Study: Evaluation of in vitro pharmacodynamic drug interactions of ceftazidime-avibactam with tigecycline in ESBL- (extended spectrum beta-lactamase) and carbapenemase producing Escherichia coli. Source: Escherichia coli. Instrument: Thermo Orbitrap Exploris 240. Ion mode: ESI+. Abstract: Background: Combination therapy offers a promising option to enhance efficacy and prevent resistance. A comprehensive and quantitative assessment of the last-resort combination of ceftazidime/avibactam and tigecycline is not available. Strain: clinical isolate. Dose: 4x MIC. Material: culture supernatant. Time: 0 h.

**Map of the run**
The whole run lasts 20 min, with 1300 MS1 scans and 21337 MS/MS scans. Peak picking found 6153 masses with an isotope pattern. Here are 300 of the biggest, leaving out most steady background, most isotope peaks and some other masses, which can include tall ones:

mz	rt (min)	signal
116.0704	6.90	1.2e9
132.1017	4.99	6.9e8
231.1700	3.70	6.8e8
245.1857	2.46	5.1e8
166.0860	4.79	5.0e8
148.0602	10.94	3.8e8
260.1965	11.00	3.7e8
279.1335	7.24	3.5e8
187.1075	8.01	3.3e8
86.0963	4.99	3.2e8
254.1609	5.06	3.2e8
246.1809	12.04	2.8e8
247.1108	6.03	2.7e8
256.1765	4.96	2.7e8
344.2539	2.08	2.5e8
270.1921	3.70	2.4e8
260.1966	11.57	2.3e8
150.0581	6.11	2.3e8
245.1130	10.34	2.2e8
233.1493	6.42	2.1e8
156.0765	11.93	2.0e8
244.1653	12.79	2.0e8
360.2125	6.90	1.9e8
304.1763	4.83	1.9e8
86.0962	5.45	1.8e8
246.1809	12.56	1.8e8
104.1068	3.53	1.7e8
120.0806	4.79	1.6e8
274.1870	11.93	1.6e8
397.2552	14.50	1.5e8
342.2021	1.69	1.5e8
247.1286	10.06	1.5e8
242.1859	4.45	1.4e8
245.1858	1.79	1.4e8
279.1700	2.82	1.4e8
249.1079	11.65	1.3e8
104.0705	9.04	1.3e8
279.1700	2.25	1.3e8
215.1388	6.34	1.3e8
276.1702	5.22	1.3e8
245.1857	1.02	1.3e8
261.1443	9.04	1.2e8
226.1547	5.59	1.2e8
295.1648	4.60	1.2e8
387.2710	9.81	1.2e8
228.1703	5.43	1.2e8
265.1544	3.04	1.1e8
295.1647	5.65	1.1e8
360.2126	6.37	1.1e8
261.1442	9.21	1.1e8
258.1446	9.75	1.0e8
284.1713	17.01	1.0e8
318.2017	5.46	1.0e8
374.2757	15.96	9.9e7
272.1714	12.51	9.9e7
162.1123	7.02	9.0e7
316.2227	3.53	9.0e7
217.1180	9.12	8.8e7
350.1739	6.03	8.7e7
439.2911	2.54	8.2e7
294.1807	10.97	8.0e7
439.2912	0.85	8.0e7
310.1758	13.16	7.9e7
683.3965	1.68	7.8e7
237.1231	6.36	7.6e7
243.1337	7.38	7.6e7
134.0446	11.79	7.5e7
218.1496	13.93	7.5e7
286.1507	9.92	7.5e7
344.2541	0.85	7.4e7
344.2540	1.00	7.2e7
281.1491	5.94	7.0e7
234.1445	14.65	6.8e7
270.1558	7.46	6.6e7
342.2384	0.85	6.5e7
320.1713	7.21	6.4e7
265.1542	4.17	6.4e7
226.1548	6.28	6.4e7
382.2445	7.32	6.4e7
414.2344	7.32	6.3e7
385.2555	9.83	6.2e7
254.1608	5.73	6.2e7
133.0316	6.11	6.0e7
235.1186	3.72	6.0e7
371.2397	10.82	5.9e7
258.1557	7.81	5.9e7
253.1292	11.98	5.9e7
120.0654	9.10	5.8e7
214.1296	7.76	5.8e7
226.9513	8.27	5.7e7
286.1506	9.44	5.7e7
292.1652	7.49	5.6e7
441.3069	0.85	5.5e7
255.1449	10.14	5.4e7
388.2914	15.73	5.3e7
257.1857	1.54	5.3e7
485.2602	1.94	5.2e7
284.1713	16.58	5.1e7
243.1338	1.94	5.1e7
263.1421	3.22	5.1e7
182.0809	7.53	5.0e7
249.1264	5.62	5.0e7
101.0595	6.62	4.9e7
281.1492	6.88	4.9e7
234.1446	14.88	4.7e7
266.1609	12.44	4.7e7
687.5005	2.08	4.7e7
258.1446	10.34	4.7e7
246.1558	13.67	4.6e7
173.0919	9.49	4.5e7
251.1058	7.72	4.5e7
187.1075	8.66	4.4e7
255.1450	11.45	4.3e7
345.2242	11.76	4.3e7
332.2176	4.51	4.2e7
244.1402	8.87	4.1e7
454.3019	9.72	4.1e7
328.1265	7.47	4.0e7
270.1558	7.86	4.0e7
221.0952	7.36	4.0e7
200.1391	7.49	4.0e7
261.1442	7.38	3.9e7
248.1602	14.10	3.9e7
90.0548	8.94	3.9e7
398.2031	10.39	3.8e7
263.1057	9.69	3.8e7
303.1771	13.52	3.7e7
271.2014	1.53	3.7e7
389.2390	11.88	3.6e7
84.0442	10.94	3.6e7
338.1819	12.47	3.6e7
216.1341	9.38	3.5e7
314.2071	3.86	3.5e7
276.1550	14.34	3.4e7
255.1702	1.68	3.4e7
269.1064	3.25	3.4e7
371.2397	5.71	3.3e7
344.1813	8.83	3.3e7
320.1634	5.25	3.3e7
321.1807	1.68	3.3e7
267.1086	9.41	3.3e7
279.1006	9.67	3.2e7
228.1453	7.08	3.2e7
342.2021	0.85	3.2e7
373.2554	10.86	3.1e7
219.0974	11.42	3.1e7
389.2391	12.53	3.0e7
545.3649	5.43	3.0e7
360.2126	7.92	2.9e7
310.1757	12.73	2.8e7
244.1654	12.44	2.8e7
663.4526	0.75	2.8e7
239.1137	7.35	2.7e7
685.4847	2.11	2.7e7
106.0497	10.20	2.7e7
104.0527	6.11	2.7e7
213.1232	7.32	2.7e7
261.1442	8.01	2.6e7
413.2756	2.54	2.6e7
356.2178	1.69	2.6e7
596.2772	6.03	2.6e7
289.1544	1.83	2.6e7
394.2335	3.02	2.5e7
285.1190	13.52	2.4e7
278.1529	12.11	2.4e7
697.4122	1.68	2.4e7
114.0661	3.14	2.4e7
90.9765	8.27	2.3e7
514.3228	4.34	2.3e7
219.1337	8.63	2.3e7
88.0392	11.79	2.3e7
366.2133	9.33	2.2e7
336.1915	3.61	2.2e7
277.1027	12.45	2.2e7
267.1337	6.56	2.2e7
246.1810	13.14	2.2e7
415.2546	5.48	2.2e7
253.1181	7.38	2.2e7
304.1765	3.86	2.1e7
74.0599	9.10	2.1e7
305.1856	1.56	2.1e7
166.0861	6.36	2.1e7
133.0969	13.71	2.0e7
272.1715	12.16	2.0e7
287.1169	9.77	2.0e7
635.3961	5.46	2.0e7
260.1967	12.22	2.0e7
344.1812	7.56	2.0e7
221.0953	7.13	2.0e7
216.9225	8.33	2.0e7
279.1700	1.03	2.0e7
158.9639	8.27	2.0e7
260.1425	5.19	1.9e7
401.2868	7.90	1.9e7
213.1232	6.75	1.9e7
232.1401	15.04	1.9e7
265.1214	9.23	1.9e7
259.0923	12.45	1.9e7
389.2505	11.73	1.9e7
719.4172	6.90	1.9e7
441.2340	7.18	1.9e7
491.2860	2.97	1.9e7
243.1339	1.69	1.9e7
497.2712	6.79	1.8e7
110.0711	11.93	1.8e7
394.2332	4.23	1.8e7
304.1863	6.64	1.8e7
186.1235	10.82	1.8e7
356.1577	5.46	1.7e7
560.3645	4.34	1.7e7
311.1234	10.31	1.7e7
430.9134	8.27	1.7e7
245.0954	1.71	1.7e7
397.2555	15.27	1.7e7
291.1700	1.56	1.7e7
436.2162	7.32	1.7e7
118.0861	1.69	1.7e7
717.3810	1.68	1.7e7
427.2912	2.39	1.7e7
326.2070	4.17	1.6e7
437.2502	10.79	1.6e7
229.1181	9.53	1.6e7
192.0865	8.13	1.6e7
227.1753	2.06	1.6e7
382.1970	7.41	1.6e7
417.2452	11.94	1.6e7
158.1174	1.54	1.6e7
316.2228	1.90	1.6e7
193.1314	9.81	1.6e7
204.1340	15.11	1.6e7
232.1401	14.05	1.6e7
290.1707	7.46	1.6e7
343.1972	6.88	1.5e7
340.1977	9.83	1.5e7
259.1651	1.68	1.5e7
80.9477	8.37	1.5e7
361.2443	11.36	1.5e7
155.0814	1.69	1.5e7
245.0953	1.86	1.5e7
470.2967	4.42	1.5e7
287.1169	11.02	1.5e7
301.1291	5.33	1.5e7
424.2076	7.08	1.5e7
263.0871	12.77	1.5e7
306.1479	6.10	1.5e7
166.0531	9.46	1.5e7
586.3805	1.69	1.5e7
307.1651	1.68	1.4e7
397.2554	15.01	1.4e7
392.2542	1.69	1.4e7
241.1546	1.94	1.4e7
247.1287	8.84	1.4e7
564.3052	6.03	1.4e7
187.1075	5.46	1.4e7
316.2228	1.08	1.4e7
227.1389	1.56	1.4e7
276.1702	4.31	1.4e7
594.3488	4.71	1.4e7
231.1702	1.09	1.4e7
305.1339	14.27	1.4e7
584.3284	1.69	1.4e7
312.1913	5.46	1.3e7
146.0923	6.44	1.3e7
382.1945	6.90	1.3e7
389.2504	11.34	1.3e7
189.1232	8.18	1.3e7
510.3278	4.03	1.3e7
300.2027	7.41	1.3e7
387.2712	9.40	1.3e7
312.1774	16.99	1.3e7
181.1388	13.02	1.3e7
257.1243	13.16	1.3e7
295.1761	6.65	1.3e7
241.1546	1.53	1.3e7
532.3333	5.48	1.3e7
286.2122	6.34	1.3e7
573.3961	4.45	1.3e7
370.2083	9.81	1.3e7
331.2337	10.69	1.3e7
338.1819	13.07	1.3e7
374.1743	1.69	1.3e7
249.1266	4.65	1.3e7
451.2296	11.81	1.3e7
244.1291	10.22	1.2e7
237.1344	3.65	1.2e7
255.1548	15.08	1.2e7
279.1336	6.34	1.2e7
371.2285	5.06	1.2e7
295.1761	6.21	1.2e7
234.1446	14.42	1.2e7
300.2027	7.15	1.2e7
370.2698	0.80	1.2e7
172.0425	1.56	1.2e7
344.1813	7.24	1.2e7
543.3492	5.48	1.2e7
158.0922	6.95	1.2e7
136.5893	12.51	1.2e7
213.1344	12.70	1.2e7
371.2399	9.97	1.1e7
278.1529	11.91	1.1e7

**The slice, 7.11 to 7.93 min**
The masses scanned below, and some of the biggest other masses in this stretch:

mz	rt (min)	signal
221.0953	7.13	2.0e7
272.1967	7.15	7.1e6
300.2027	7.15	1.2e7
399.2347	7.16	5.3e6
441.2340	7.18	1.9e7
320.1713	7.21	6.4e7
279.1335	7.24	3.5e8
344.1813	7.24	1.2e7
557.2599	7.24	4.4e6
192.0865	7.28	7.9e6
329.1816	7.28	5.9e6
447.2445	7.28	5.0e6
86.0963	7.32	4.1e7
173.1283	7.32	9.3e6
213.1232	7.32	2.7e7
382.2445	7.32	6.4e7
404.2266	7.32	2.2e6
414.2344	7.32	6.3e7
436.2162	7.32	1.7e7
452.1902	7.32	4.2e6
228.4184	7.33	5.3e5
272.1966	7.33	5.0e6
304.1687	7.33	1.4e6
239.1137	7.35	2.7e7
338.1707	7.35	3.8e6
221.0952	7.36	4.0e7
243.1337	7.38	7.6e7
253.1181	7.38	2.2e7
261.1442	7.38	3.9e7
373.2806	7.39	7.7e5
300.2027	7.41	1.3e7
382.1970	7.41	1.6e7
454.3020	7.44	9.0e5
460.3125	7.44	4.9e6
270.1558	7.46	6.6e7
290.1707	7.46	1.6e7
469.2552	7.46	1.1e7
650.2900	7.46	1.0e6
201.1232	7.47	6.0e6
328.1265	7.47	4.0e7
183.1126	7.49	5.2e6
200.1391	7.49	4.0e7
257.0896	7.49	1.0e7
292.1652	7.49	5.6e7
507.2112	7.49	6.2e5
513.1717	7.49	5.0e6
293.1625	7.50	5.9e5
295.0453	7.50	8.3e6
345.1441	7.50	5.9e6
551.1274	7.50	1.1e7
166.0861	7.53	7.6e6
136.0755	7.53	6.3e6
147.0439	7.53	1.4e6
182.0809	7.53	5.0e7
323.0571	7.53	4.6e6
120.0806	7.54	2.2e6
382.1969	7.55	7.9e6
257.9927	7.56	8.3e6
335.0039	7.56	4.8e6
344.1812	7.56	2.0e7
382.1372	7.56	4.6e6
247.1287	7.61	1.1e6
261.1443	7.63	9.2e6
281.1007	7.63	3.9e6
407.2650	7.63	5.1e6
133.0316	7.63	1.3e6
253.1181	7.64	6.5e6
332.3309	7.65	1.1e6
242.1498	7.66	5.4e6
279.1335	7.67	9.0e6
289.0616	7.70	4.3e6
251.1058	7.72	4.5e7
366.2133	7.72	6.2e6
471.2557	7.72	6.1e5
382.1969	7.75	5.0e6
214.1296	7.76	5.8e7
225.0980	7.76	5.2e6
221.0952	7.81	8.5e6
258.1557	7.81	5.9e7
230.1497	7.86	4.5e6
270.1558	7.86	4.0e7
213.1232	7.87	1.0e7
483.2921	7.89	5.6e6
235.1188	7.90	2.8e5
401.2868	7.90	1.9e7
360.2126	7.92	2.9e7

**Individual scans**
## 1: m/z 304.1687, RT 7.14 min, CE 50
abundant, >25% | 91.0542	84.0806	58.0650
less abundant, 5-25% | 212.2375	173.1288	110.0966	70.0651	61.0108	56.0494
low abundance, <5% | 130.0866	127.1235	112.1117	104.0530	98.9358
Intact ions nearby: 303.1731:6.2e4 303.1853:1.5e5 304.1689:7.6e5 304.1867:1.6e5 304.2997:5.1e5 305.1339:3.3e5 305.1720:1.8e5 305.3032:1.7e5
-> Ion formula probably C13H24N3O5+. The selected precursor is its M+2 isotope peak. (p = 0.60)

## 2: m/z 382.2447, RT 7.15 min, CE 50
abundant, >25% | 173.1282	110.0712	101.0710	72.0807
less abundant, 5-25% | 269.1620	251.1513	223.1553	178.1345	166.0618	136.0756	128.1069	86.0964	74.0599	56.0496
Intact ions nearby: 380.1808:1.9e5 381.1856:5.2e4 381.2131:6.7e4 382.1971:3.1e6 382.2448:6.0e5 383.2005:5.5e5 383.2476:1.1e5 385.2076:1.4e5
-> Tentatively CCC(C)C(N)C(=O)NC(Cc1cnc[nH]1)C(=O)NC(CC(C)C)C(=O)O or a related isomer (C18H31N5O4, [M+H]+). (p = 0.51) Likely class: Polypeptides. The spectrum may be mixed.
Peak formulas, by exact mass:
m/z 269.1620 C14H23NO4+•
m/z 251.1513 C14H21NO3+•
m/z 223.1553 C11H19N4O+
m/z 178.1345 C10H16N3+
m/z 173.1282 C8H17N2O2+
m/z 166.0618 C7H8N3O2+
m/z 136.0756 C8H10NO+
m/z 128.1069 C7H14NO+
m/z 110.0712 C5H8N3+
m/z 101.0710 C4H9N2O+
m/z 86.0964 C5H12N+
m/z 74.0599 C3H8NO+
m/z 72.0807 C4H10N+
m/z 56.0496 C3H6N+

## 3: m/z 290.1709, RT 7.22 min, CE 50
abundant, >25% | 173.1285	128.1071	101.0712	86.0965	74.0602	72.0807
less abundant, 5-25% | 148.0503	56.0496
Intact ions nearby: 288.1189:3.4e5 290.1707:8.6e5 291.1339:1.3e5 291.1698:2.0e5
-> Tentatively Thr-Val-Ala, CC(NC(=O)C(NC(=O)C(N)C(C)O)C(C)C)C(=O)O or a related isomer (C12H23N3O5, [M+H]+). (p = 0.61).
Peak formulas, by exact mass:
m/z 173.1285 C8H17N2O2+
m/z 148.0503 C7H6N3O+
m/z 128.1071 C7H14NO+
m/z 101.0712 C4H9N2O+
m/z 86.0965 C5H12N+
m/z 74.0602 C3H8NO+
m/z 72.0807 C4H10N+
m/z 56.0496 C3H6N+

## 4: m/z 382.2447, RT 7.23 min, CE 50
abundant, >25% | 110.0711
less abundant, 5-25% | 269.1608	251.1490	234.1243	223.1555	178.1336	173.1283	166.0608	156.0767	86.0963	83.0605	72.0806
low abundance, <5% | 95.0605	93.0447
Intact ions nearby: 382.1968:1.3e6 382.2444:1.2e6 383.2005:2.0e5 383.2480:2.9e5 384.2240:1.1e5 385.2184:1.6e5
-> Ion C18H32N5O4+, likely [M+H]+ of C18H31N5O4; structure open. (p = 0.98) Likely class: Polypeptides. The spectrum may be mixed.
Ranked candidates for C18H31N5O4 [M+H]+:
CC(C)CC(N)C(=O)NC(Cc1cnc[nH]1)C(=O)NC(CC(C)C)C(=O)O: 0.15
CCC(C)C(NC(=O)C(Cc1cnc[nH]1)NC(=O)C(N)CC(C)C)C(=O)O: 0.09
CCC(C)C(N)C(=O)NC(Cc1cnc[nH]1)C(=O)NC(CC(C)C)C(=O)O: 0.05
CCC(C)C(N)C(=O)NC(Cc1cnc[nH]1)C(=O)NC(C(=O)O)C(C)CC: 0.04
something else: 0.67
Peak formulas, by exact mass:
m/z 269.1608 C12H21N4O3+
m/z 234.1243 C12H16N3O2+
m/z 223.1555 C11H19N4O+
m/z 178.1336 C10H16N3+
m/z 173.1283 C8H17N2O2+
m/z 166.0608 C7H8N3O2+
m/z 156.0767 C6H10N3O2+
m/z 110.0711 C5H8N3+
m/z 95.0605 C5H7N2+
m/z 93.0447 C5H5N2+
m/z 86.0963 C5H12N+
m/z 83.0605 C4H7N2+
m/z 72.0806 C4H10N+

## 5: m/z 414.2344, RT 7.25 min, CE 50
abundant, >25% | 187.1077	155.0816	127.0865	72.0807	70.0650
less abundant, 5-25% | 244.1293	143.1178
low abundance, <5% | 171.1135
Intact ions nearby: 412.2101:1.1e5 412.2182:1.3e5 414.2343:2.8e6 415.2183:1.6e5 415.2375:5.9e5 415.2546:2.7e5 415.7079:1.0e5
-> Tentatively CC(N)C(=O)NC(C(=O)NCC(=O)N1CCCC1C(=O)NC(C)C(=O)O)C(C)C or a related isomer (C18H31N5O6, [M+H]+). (p = 0.51).
Ranked candidates for C18H31N5O6 [M+H]+:
CC(N)C(=O)NC(C(=O)NCC(=O)N1CCCC1C(=O)NC(C)C(=O)O)C(C)C: 0.39
CC(NC(=O)C1CCCN1C(=O)CNC(=O)C(C)NC(=O)C(N)C(C)C)C(=O)O (in silico): 0.03
something else: 0.58
Peak formulas, by exact mass:
m/z 244.1293 C10H18N3O4+
m/z 187.1077 C8H15N2O3+
m/z 155.0816 C7H11N2O2+
m/z 143.1178 C7H15N2O+
m/z 127.0865 C6H11N2O+
m/z 72.0807 C4H10N+
m/z 70.0650 C4H8N+

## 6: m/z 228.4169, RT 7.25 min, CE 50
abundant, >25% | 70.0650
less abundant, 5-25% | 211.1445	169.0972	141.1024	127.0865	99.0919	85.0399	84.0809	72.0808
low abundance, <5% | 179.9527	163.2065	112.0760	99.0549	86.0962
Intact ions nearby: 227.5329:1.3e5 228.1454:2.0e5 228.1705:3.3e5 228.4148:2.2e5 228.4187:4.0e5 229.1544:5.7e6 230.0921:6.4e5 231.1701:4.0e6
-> Unknown. The spectrum may be mixed.

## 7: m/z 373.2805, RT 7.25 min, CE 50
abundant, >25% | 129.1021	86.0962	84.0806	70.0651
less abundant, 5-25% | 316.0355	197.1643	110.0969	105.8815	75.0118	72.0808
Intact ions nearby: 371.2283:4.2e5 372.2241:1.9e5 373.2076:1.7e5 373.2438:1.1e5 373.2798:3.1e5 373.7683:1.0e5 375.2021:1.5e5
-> Tentatively Leu-Lys-Leu, CC(C)CC(N)C(=O)NC(CCCCN)C(=O)NC(CC(C)C)C(=O)O or a related isomer (C18H36N4O4, [M+H]+). (p = 0.52) Likely class: Polypeptides. The spectrum may be mixed.
Peak formulas, by exact mass:
m/z 197.1643 C11H21N2O+
m/z 129.1021 C6H13N2O+
m/z 110.0969 C7H12N+
m/z 86.0962 C5H12N+
m/z 84.0806 C5H10N+
m/z 72.0808 C4H10N+
m/z 70.0651 C4H8N+

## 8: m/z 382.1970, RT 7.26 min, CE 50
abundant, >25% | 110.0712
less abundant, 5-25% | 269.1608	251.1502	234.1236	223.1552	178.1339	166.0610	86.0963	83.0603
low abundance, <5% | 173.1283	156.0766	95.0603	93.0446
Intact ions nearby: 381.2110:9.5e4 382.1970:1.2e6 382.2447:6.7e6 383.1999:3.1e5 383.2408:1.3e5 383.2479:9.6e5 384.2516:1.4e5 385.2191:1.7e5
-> Tentatively Thr-Val-Tyr, CC(C)C(NC(=O)C(N)C(C)O)C(=O)NC(Cc1ccc(O)cc1)C(=O)O or a related isomer (C18H27N3O6, [M+H]+). A better scan would help confirm this. (p = 0.52) The spectrum may be mixed.
Ranked candidates for C18H27N3O6 [M+H]+:
Thr-Val-Tyr, CC(C)C(NC(=O)C(N)C(C)O)C(=O)NC(Cc1ccc(O)cc1)C(=O)O: 0.32
something else: 0.68
Peak formulas, by exact mass:
m/z 234.1236 C12H16N3O2+
m/z 178.1339 C10H16N3+
m/z 166.0610 C7H8N3O2+
m/z 110.0712 C5H8N3+
m/z 95.0603 C5H7N2+
m/z 93.0446 C5H5N2+
m/z 86.0963 C5H12N+
m/z 83.0603 C4H7N2+

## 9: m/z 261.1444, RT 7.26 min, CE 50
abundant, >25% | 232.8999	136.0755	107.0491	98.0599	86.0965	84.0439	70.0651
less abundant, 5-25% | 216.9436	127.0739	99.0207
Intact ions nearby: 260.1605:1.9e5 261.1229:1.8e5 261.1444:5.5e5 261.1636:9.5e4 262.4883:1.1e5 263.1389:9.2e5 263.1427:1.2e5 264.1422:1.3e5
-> Tentatively gamma-Glutamylleucine, CC(C)CC(NC(=O)CCC(N)C(=O)O)C(=O)O or a related isomer (C11H20N2O5, [M+H]+). (p = 0.63). Likely class: Carboxylic acids and derivatives.
Ranked candidates for C11H20N2O5 [M+H]+:
gamma-Glutamylleucine, CC(C)CC(NC(=O)CCC(N)C(=O)O)C(=O)O: 0.21
gamma-Glu-Ile, CCC(C)C(NC(=O)CCC(N)C(=O)O)C(=O)O: 0.05
something else: 0.74
Peak formulas, by exact mass:
m/z 136.0755 C8H10NO+
m/z 107.0491 C7H7O+
m/z 98.0599 C5H8NO+
m/z 86.0965 C5H12N+
m/z 84.0439 C4H6NO+
m/z 70.0651 C4H8N+

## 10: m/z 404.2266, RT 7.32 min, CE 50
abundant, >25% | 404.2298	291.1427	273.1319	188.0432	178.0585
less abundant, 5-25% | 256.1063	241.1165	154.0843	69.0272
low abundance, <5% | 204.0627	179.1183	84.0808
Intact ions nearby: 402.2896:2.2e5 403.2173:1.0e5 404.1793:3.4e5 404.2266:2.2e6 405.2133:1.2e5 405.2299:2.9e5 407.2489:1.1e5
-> Elutes with scan 2, and together they fit one molecule, C18H31N5O4, as [M+H]+ there and [M+Na]+ here. Going by this scan only: Tentatively CCC(C)C(NC(=O)C(Cc1cnc[nH]1)NC(=O)C(N)CC(C)C)C(=O)O or a related isomer (C18H31N5O4, [M+Na]+). (p = 0.51). Likely class: Polypeptides.
Peak formulas, by exact mass:
m/z 404.2298 precursor
m/z 291.1427 C12H20N4NaO3+
m/z 273.1319 C12H18N4NaO2+
m/z 256.1063 C12H15N3NaO2+
m/z 204.0627 C9H11NNaO3+
m/z 188.0432 C7H7N3NaO2+
m/z 179.1183 C10H15N2O+
m/z 178.0585 C6H9N3NaO2+
m/z 154.0843 C6H13NNaO2+
m/z 84.0808 C5H10N+

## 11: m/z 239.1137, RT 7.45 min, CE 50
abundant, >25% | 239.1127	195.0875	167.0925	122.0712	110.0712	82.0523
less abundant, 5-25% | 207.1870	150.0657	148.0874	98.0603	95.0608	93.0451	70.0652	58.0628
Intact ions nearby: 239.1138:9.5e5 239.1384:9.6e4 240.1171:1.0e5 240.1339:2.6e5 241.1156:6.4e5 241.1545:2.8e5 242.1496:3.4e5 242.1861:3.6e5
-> Ion formula C10H15N4O3+; adduct and structure open. (p = 0.99). Likely class: Carboxylic acids and derivatives. Possibly formed in the source.
Peak formulas, by exact mass:
m/z 239.1127 precursor
m/z 195.0875 C8H11N4O2+
m/z 167.0925 C7H11N4O+
m/z 150.0657 C7H8N3O+
m/z 148.0874 C8H10N3+
m/z 122.0712 C6H8N3+
m/z 110.0712 C5H8N3+
m/z 98.0603 C5H8NO+
m/z 95.0608 C5H7N2+
m/z 93.0451 C5H5N2+
m/z 70.0652 C4H8N+

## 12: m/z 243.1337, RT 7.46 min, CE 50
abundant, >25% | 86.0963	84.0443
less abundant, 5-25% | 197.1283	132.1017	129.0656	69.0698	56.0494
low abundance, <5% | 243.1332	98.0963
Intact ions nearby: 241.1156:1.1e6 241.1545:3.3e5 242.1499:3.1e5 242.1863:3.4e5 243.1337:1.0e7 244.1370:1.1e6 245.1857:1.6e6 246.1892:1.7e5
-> Elutes with scan 9, and together they fit one molecule, C11H20N2O5, as [M+H]+ there and [M+H-H2O]+ here. That would make the ion C11H19N2O4+.
Peak formulas, by exact mass:
m/z 243.1332 precursor
m/z 197.1283 C10H17N2O2+
m/z 132.1017 C6H14NO2+
m/z 129.0656 C5H9N2O2+
m/z 86.0963 C5H12N+
m/z 84.0443 C4H6NO+
m/z 69.0698 C5H9+
m/z 56.0494 C3H6N+

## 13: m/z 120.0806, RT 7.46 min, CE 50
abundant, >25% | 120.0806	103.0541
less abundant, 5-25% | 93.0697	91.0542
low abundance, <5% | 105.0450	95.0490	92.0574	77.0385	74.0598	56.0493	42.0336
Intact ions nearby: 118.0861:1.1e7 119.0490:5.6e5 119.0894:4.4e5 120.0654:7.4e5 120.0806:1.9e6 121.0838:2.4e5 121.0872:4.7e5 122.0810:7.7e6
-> Ion formula C8H10N+; adduct and structure open. Possibly formed in the source. (p = 1.00).
Peak formulas, by exact mass:
m/z 120.0806 precursor
m/z 103.0541 C8H7+
m/z 93.0697 C7H9+
m/z 91.0542 C7H7+
m/z 77.0385 C6H5+
m/z 56.0493 C3H6N+

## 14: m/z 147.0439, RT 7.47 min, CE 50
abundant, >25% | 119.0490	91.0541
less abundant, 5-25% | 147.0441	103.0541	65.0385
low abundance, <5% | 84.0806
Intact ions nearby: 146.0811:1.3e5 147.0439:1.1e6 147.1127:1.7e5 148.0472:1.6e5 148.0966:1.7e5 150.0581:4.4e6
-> Ion formula C9H7O2+; adduct and structure open. Possibly formed in the source. (p = 1.00).
Peak formulas, by exact mass:
m/z 147.0441 precursor
m/z 119.0490 C8H7O+
m/z 103.0541 C8H7+
m/z 91.0541 C7H7+
m/z 65.0385 C5H5+

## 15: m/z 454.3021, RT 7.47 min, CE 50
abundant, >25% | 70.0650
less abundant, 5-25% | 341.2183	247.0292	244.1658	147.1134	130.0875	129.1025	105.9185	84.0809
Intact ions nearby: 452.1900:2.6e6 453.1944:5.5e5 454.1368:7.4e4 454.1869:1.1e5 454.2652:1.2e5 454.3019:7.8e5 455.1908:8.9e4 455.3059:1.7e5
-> Ion C22H40N5O5+, likely [M+H]+ of C22H39N5O5; structure open. (p = 0.96).
Ranked candidates for C22H39N5O5 [M+H]+:
CCC(C)C(N)C(=O)N1CCCC1C(=O)N1CCCC1C(=O)NC(CCCCN)C(=O)O (in silico): 0.20
something else: 0.80
Peak formulas, by exact mass:
m/z 341.2183 C16H29N4O4+
m/z 244.1658 C11H22N3O3+
m/z 147.1134 C6H15N2O2+
m/z 129.1025 C6H13N2O+
m/z 84.0809 C5H10N+
m/z 70.0650 C4H8N+

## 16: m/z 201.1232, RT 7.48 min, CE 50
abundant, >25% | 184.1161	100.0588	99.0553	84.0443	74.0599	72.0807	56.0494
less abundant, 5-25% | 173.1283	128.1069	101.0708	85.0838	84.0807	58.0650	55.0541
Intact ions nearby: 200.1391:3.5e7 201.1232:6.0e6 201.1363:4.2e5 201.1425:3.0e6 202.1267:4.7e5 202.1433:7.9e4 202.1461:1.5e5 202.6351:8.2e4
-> Ion formula C9H17N2O3+; adduct and structure open. (p = 1.00).
Ranked candidates for C9H16N2O3 [M+H]+:
3-[(1R)-1-hydroxyethyl]-6-propan-2-ylpiperazine-2,5-dione, CC(C)C1NC(=O)C(C(C)O)NC1=O: 0.15
something else: 0.85
Peak formulas, by exact mass:
m/z 173.1283 C8H17N2O2+
m/z 128.1069 C7H14NO+
m/z 101.0708 C4H9N2O+
m/z 99.0553 C4H7N2O+
m/z 84.0807 C5H10N+
m/z 84.0443 C4H6NO+
m/z 74.0599 C3H8NO+
m/z 72.0807 C4H10N+
m/z 58.0650 C3H8N+
m/z 56.0494 C3H6N+
m/z 55.0541 C4H7+

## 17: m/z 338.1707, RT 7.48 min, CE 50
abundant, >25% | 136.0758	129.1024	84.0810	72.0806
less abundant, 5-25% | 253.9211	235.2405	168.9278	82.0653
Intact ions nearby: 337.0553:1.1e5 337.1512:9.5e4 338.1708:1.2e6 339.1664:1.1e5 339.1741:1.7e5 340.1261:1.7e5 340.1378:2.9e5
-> Ion C16H24N3O5+, likely [M+H]+ of C16H23N3O5; structure open. (p = 0.93).
Peak formulas, by exact mass:
m/z 136.0758 C8H10NO+
m/z 129.1024 C6H13N2O+
m/z 84.0810 C5H10N+
m/z 82.0653 C5H8N+
m/z 72.0806 C4H10N+

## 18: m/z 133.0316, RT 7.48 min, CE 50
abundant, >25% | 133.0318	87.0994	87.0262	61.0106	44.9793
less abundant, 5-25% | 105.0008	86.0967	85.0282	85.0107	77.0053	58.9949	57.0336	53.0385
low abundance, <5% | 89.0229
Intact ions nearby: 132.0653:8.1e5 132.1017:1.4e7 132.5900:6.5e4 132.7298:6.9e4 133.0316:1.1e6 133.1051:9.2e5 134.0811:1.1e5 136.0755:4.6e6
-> Ion formula C5H9O2S+; adduct and structure open. (p = 1.00).
Peak formulas, by exact mass:
m/z 133.0318 precursor
m/z 105.0008 C3H5O2S+
m/z 87.0262 C4H7S+
m/z 85.0282 C4H5O2+
m/z 85.0107 C4H5S+
m/z 77.0053 C2H5OS+
m/z 61.0106 C2H5S+
m/z 58.9949 C2H3S+
m/z 57.0336 C3H5O+
m/z 53.0385 C4H5+
m/z 44.9793 CHS+

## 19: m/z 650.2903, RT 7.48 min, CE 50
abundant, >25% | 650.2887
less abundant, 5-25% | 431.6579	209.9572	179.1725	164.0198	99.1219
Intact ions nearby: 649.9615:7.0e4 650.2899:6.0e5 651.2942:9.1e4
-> Ion formula C27H45KN7O9+; adduct and structure open. Another ion of the same compound would help confirm this.

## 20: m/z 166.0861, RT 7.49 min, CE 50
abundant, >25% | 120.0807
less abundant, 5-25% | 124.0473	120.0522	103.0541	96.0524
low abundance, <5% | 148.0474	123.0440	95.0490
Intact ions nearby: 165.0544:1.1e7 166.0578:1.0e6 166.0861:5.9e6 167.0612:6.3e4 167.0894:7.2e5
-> Tentative: Phenylalanine (C9H11NO2, [M+H]+), NC(Cc1ccccc1)C(=O)O, or a close isomer.
Peak formulas, by exact mass:
m/z 120.0807 C8H10N+
m/z 103.0541 C8H7+

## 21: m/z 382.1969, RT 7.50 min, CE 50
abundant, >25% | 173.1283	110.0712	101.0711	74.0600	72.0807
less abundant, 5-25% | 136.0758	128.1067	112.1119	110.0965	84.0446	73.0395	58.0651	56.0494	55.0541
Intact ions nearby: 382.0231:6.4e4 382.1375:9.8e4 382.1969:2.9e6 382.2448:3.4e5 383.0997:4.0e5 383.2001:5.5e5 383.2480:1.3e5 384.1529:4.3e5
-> Ion C18H28N3O6+, likely [M+H]+ of C18H27N3O6; structure open. (p = 1.00). Likely class: Polypeptides.
Ranked candidates for C18H27N3O6 [M+H]+:
Thr-Val-Tyr, CC(C)C(NC(=O)C(N)C(C)O)C(=O)NC(Cc1ccc(O)cc1)C(=O)O: 0.50
Val-Thr-Tyr, CC(C)C(N)C(=O)NC(C(=O)NC(Cc1ccc(O)cc1)C(=O)O)C(C)O: 0.04
something else: 0.46
Peak formulas, by exact mass:
m/z 173.1283 C8H17N2O2+
m/z 136.0758 C8H10NO+
m/z 128.1067 C7H14NO+
m/z 112.1119 C7H14N+
m/z 110.0965 C7H12N+
m/z 110.0712 C5H8N3+
m/z 101.0711 C4H9N2O+
m/z 84.0446 C4H6NO+
m/z 74.0600 C3H8NO+
m/z 73.0395 C2H5N2O+
m/z 72.0807 C4H10N+
m/z 58.0651 C3H8N+
m/z 56.0494 C3H6N+
m/z 55.0541 C4H7+

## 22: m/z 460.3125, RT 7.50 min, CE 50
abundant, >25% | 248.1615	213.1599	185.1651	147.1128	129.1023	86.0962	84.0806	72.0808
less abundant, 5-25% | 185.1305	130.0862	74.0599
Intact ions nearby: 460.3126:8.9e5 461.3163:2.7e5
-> Ion formula C21H42N5O6+; adduct and structure open. (p = 1.00).
Peak formulas, by exact mass:
m/z 213.1599 C11H21N2O2+
m/z 185.1651 C10H21N2O+
m/z 147.1128 C6H15N2O2+
m/z 130.0862 C6H12NO2+
m/z 129.1023 C6H13N2O+
m/z 86.0962 C5H12N+
m/z 84.0806 C5H10N+
m/z 74.0599 C3H8NO+
m/z 72.0808 C4H10N+

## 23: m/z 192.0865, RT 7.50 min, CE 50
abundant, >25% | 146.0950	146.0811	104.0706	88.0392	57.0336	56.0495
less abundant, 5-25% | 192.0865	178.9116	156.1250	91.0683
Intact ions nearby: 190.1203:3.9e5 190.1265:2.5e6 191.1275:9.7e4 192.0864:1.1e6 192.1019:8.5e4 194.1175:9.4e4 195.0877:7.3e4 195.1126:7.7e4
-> Ion C7H14NO5+, likely [M+H]+ of C7H13NO5; structure open. (p = 0.95).
Ranked candidates for C7H13NO5 [M+H]+:
CC1(C(=O)O)NC(CO)(CO)CO1: 0.34
something else: 0.66
Peak formulas, by exact mass:
m/z 192.0865 precursor
m/z 146.0811 C6H12NO3+
m/z 104.0706 C4H10NO2+
m/z 88.0392 C3H6NO2+
m/z 57.0336 C3H5O+
m/z 56.0495 C3H6N+

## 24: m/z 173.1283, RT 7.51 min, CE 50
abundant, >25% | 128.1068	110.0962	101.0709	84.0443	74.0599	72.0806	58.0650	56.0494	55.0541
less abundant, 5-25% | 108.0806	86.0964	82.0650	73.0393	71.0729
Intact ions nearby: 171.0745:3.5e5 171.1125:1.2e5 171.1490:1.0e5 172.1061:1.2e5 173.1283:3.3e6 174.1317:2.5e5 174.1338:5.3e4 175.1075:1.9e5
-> Ion formula C8H17N2O2+; adduct and structure open. (p = 0.99).
Peak formulas, by exact mass:
m/z 128.1068 C7H14NO+
m/z 110.0962 C7H12N+
m/z 108.0806 C7H10N+
m/z 101.0709 C4H9N2O+
m/z 86.0964 C5H12N+
m/z 84.0443 C4H6NO+
m/z 82.0650 C5H8N+
m/z 74.0599 C3H8NO+
m/z 73.0393 C2H5N2O+
m/z 72.0806 C4H10N+
m/z 58.0650 C3H8N+
m/z 56.0494 C3H6N+
m/z 55.0541 C4H7+

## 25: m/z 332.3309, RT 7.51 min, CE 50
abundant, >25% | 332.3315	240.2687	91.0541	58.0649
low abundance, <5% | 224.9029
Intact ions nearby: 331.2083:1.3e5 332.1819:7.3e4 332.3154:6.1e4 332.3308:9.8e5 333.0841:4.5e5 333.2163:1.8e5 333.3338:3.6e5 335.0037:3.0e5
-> Ion formula C23H42N+; adduct and structure open. (p = 1.00). Likely class: Benzene and substituted derivatives.
Peak formulas, by exact mass:
m/z 332.3315 precursor
m/z 240.2687 C16H34N+
m/z 91.0541 C7H7+
m/z 58.0649 C3H8N+

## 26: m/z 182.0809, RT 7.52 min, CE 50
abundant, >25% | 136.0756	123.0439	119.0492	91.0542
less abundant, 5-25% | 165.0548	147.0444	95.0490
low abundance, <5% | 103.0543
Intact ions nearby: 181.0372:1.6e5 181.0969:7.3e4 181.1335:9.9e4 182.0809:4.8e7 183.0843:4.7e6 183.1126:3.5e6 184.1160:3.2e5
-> Level 2: Tyrosine | C9H11NO3 | [M+H]+ | NC(Cc1ccc(O)cc1)C(=O)O.
Peak formulas, by exact mass:
m/z 165.0548 C9H9O3+
m/z 147.0444 C9H7O2+
m/z 136.0756 C8H10NO+
m/z 123.0439 C7H7O2+
m/z 119.0492 C8H7O+
m/z 103.0543 C8H7+
m/z 95.0490 C6H7O+
m/z 91.0542 C7H7+

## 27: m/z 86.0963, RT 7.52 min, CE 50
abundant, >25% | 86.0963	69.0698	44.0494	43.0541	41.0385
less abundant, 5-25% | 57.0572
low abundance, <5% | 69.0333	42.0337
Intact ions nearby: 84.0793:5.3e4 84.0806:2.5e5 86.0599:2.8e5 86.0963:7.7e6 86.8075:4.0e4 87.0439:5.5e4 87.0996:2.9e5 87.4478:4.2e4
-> Ion formula C5H12N+; adduct and structure open. (p = 1.00).
Peak formulas, by exact mass:
m/z 86.0963 precursor
m/z 69.0698 C5H9+
m/z 44.0494 C2H6N+
m/z 43.0541 C3H7+
m/z 41.0385 C3H5+

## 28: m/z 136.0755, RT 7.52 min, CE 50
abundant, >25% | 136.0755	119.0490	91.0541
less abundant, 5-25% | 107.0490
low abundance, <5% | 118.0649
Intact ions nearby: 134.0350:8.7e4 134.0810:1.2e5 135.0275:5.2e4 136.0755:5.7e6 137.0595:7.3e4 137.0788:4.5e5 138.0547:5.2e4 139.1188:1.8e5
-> Comes out with scan 26, which has this ion among its fragments, so it may be a piece formed before the scan. Without that clue: Ion formula C8H10NO+; adduct and structure open. Possibly formed in the source. (p = 1.00).
Peak formulas, by exact mass:
m/z 136.0755 precursor
m/z 119.0490 C8H7O+
m/z 107.0490 C7H7O+
m/z 91.0541 C7H7+

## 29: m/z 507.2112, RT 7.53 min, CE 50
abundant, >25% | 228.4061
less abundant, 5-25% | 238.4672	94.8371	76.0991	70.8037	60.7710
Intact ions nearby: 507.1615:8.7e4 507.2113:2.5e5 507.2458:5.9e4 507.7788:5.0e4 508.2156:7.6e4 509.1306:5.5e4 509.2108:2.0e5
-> Ion formula C24H32KN6O4+; adduct and structure open. Another ion of the same compound would help confirm this. Much of the strong signal is not assigned to this ion.

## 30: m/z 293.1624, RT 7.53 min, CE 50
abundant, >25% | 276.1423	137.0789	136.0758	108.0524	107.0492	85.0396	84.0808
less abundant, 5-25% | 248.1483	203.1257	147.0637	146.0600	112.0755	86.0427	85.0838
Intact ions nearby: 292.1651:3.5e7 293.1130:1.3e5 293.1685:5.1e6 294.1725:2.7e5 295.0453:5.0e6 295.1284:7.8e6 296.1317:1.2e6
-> Small ions: 136.0758 C8H10NO+, 112.0755 C6H10NO+, 107.0492 C7H7O+, 85.0396 C3H5N2O+, 84.0808 C5H10N+. Commonly read as 136.0758 (tyrosine immonium), 84.0808 (lysine or pipecolate immonium), though other structures fit. The spectrum may be mixed.

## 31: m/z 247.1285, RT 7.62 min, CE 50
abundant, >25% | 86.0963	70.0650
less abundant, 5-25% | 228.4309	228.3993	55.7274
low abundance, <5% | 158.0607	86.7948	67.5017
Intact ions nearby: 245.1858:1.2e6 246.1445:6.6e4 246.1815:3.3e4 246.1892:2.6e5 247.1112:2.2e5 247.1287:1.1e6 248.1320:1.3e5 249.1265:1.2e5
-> Ion formula C10H19N2O5+; adduct and structure open. (p = 0.94). Likely class: Carboxylic acids and derivatives.
Ranked candidates for C10H18N2O5 [M+H]+:
Ile-Asp, CCC(C)C(N)C(=O)NC(CC(=O)O)C(=O)O: 0.28
something else: 0.72
Peak formulas, by exact mass:
m/z 158.0607 C10H8NO+
m/z 86.0963 C5H12N+
m/z 70.0650 C4H8N+

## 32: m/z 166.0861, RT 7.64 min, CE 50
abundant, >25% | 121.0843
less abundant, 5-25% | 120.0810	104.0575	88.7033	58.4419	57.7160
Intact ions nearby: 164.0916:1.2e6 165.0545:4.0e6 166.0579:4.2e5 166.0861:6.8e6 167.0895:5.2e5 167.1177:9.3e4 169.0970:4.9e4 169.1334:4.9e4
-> Ion formula C9H12NO2+; adduct and structure open. Much of the strong signal is not assigned to this ion.

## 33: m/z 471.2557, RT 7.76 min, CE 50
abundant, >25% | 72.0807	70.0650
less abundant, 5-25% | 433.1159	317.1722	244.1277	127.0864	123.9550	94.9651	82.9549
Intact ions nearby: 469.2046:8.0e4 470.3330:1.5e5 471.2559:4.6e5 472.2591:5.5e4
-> Ion C20H35N6O7+, likely [M+H]+ of C20H34N6O7; structure open. A better scan would help confirm this. (p = 0.87).
Peak formulas, by exact mass:
m/z 244.1277 C8H16N6O3+•
m/z 127.0864 C6H11N2O+
m/z 72.0807 C4H10N+
m/z 70.0650 C4H8N+

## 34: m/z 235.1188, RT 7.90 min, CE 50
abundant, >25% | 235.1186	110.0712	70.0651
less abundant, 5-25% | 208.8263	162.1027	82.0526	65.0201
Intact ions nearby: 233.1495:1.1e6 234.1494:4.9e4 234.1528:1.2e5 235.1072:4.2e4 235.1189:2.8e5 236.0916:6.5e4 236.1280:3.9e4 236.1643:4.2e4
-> Likely Cyclo(his-pro), O=C1C(Cc2cnc[nH]2)N=C(O)C2CCCN12 (C11H14N4O2, [M+H]+). (p = 0.84). Likely class: Carboxylic acids and derivatives.
Ranked candidates for C11H14N4O2 [M+H]+:
Cyclo(his-pro), O=C1C(Cc2cnc[nH]2)N=C(O)C2CCCN12: 0.84
something else: 0.16
Peak formulas, by exact mass:
m/z 235.1186 precursor
m/z 162.1027 C9H12N3+
m/z 110.0712 C5H8N3+ histidine immonium
m/z 70.0651 C4H8N+ pyrrolinium (proline/pyrrolidine immonium)

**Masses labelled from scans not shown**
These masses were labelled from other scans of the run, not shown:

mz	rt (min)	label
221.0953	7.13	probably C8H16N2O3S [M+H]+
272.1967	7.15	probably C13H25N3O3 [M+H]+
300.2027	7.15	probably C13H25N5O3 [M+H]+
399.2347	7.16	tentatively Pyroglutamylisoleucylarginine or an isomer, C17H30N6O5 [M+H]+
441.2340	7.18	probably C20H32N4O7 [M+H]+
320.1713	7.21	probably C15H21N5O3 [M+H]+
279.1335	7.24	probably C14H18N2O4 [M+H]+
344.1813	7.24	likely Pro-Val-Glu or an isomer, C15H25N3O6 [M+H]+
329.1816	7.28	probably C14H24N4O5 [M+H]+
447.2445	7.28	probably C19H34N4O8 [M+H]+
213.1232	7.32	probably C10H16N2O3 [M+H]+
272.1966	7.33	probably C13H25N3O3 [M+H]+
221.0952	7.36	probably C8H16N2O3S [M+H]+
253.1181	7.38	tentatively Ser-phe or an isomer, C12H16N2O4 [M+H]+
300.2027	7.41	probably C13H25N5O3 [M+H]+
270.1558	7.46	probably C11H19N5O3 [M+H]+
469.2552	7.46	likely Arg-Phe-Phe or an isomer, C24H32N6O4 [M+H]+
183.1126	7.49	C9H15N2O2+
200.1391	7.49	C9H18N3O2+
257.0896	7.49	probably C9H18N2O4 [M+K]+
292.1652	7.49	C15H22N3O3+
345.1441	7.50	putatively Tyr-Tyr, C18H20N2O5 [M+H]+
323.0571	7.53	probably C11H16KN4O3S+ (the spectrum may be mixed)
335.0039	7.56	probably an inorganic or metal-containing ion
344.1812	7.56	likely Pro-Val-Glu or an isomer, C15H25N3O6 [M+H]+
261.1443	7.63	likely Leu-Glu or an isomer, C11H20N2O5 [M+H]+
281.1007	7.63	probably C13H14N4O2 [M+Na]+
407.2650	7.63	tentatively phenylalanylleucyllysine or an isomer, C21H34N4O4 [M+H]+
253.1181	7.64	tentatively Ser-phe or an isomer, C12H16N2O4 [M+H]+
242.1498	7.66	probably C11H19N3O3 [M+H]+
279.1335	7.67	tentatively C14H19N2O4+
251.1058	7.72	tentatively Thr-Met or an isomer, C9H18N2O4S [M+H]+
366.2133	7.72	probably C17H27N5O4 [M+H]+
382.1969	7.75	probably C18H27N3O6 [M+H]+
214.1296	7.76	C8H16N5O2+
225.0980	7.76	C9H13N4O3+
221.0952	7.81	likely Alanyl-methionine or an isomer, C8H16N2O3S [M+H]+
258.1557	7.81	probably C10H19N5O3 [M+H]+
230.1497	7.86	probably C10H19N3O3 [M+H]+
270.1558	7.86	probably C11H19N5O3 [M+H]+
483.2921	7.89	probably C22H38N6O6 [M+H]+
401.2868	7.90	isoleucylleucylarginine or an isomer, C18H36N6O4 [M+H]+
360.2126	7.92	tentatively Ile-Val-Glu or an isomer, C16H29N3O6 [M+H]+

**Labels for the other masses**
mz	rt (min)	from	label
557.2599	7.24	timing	probably [2M+H]+ of the molecule that gives 279.1335 (C14H18N2O4)
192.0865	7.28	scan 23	probably C7H13NO5 [M+H]+
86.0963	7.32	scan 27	C5H12N+
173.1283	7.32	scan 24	C8H17N2O2+
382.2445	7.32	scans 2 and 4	tentatively CCC(C)C(N)C(=O)NC(Cc1cnc[nH]1)C(=O)NC(CC(C)C)C(=O)O or an isomer, C18H31N5O4 [M+H]+ (the spectrum may be mixed)
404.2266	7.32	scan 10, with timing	tentatively CCC(C)C(NC(=O)C(Cc1cnc[nH]1)NC(=O)C(N)CC(C)C)C(=O)O or an isomer, C18H31N5O4 [M+Na]+, though it may just be [M+Na]+ of the molecule that gives 382.2445 (C18H31N5O4)
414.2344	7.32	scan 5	tentatively CC(N)C(=O)NC(C(=O)NCC(=O)N1CCCC1C(=O)NC(C)C(=O)O)C(C)C or an isomer, C18H31N5O6 [M+H]+
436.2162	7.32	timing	probably [M+Na]+ of the molecule that gives 414.2344 (C18H31N5O6)
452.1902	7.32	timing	probably [M+K]+ of the molecule that gives 414.2344 (C18H31N5O6)
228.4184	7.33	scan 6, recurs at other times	unknown (perhaps background, or a peak's tail)
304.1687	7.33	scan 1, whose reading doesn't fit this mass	unknown
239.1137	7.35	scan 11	C10H15N4O3+
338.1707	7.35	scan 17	probably C16H23N3O5 [M+H]+
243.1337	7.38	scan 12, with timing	probably [M+H-H2O]+ of the molecule that gives 261.1442 (tentatively gamma-Glutamylleucine or an isomer)
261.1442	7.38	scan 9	tentatively gamma-Glutamylleucine or an isomer, C11H20N2O5 [M+H]+
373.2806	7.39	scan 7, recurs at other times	tentatively Leu-Lys-Leu or an isomer, C18H36N4O4 [M+H]+ (the spectrum may be mixed) (perhaps background, or a peak's tail)
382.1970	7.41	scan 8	tentatively Thr-Val-Tyr or an isomer, C18H27N3O6 [M+H]+ (the spectrum may be mixed)
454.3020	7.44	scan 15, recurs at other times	probably C22H39N5O5 [M+H]+ (perhaps background, or a peak's tail)
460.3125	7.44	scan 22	C21H42N5O6+
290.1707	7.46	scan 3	tentatively Thr-Val-Ala or an isomer, C12H23N3O5 [M+H]+
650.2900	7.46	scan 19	probably C27H45KN7O9+
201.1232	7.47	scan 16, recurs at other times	C9H17N2O3+ (perhaps background, or a peak's tail)
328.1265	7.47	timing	probably [M+K]+ of the molecule that gives 290.1707 (tentatively Thr-Val-Ala or an isomer)
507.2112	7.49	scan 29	probably C24H32KN6O4+ (the spectrum may be mixed)
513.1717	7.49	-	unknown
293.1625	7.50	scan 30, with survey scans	probably an isotope peak of 292.1652
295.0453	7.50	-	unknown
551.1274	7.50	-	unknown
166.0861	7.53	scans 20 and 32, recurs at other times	tentatively Phenylalanine or an isomer, C9H11NO2 [M+H]+ (perhaps background, or a peak's tail)
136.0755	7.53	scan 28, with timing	C8H10NO+, probably an in-source fragment of the molecule that gives 182.0809 (putatively Tyrosine)
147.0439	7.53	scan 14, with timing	C9H7O2+, probably an in-source fragment of the molecule that gives 182.0809 (putatively Tyrosine)
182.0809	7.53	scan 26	putatively Tyrosine, C9H11NO3 [M+H]+
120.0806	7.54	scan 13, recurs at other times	C8H10N+ (perhaps background, or a peak's tail)
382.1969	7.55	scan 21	probably C18H27N3O6 [M+H]+
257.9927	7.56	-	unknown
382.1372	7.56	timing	probably [M+K]+ of the molecule that gives 344.1812 (likely Pro-Val-Glu or an isomer)
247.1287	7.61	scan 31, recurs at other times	C10H19N2O5+ (perhaps background, or a peak's tail)
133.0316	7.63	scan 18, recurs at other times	C5H9O2S+ (perhaps background, or a peak's tail)
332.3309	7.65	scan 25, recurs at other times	C23H42N+ (perhaps background, or a peak's tail)
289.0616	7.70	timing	probably [M+K]+ of the molecule that gives 251.1058 (tentatively Thr-Met or an isomer)
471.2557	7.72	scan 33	probably C20H34N6O7 [M+H]+
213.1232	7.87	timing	probably [M+H-NH3]+ of the molecule that gives 230.1497 (C10H19N3O3)
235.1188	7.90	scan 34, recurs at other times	likely Cyclo(his-pro), C11H14N4O2 [M+H]+ (perhaps background, or a peak's tail)

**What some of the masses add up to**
- At 7.24 min, 2 masses probably come from one molecule, C14H18N2O4: 279.1335 [M+H]+ and 557.2599 [2M+H]+.
- At 7.32 min, 3 masses probably come from one molecule, tentatively CC(N)C(=O)NC(C(=O)NCC(=O)N1CCCC1C(=O)NC(C)C(=O)O)C(C)C or an isomer (C18H31N5O6): 414.2344 [M+H]+, 436.2162 [M+Na]+ and 452.1902 [M+K]+.
- At 7.38 min, 2 masses probably come from one molecule, tentatively gamma-Glutamylleucine or an isomer (C11H20N2O5): 261.1442 [M+H]+ and 243.1337 [M+H-H2O]+.
- At 7.46 min, 2 masses probably come from one molecule, tentatively Thr-Val-Ala or an isomer (C12H23N3O5): 290.1707 [M+H]+ and 328.1265 [M+K]+.
- At 7.53 min, 3 masses probably come from one molecule, putatively Tyrosine (C9H11NO3): 182.0809 [M+H]+, 136.0755 fragment and 147.0439 fragment.
- At 7.56 min, 2 masses probably come from one molecule, likely Pro-Val-Glu or an isomer (C15H25N3O6): 344.1812 [M+H]+ and 382.1372 [M+K]+.
- At 7.72 min, 2 masses probably come from one molecule, tentatively Thr-Met or an isomer (C9H18N2O4S): 251.1058 [M+H]+ and 289.0616 [M+K]+.
- At 7.86 min, 2 masses probably come from one molecule, C10H19N3O3: 230.1497 [M+H]+ and 213.1232 [M+H-NH3]+.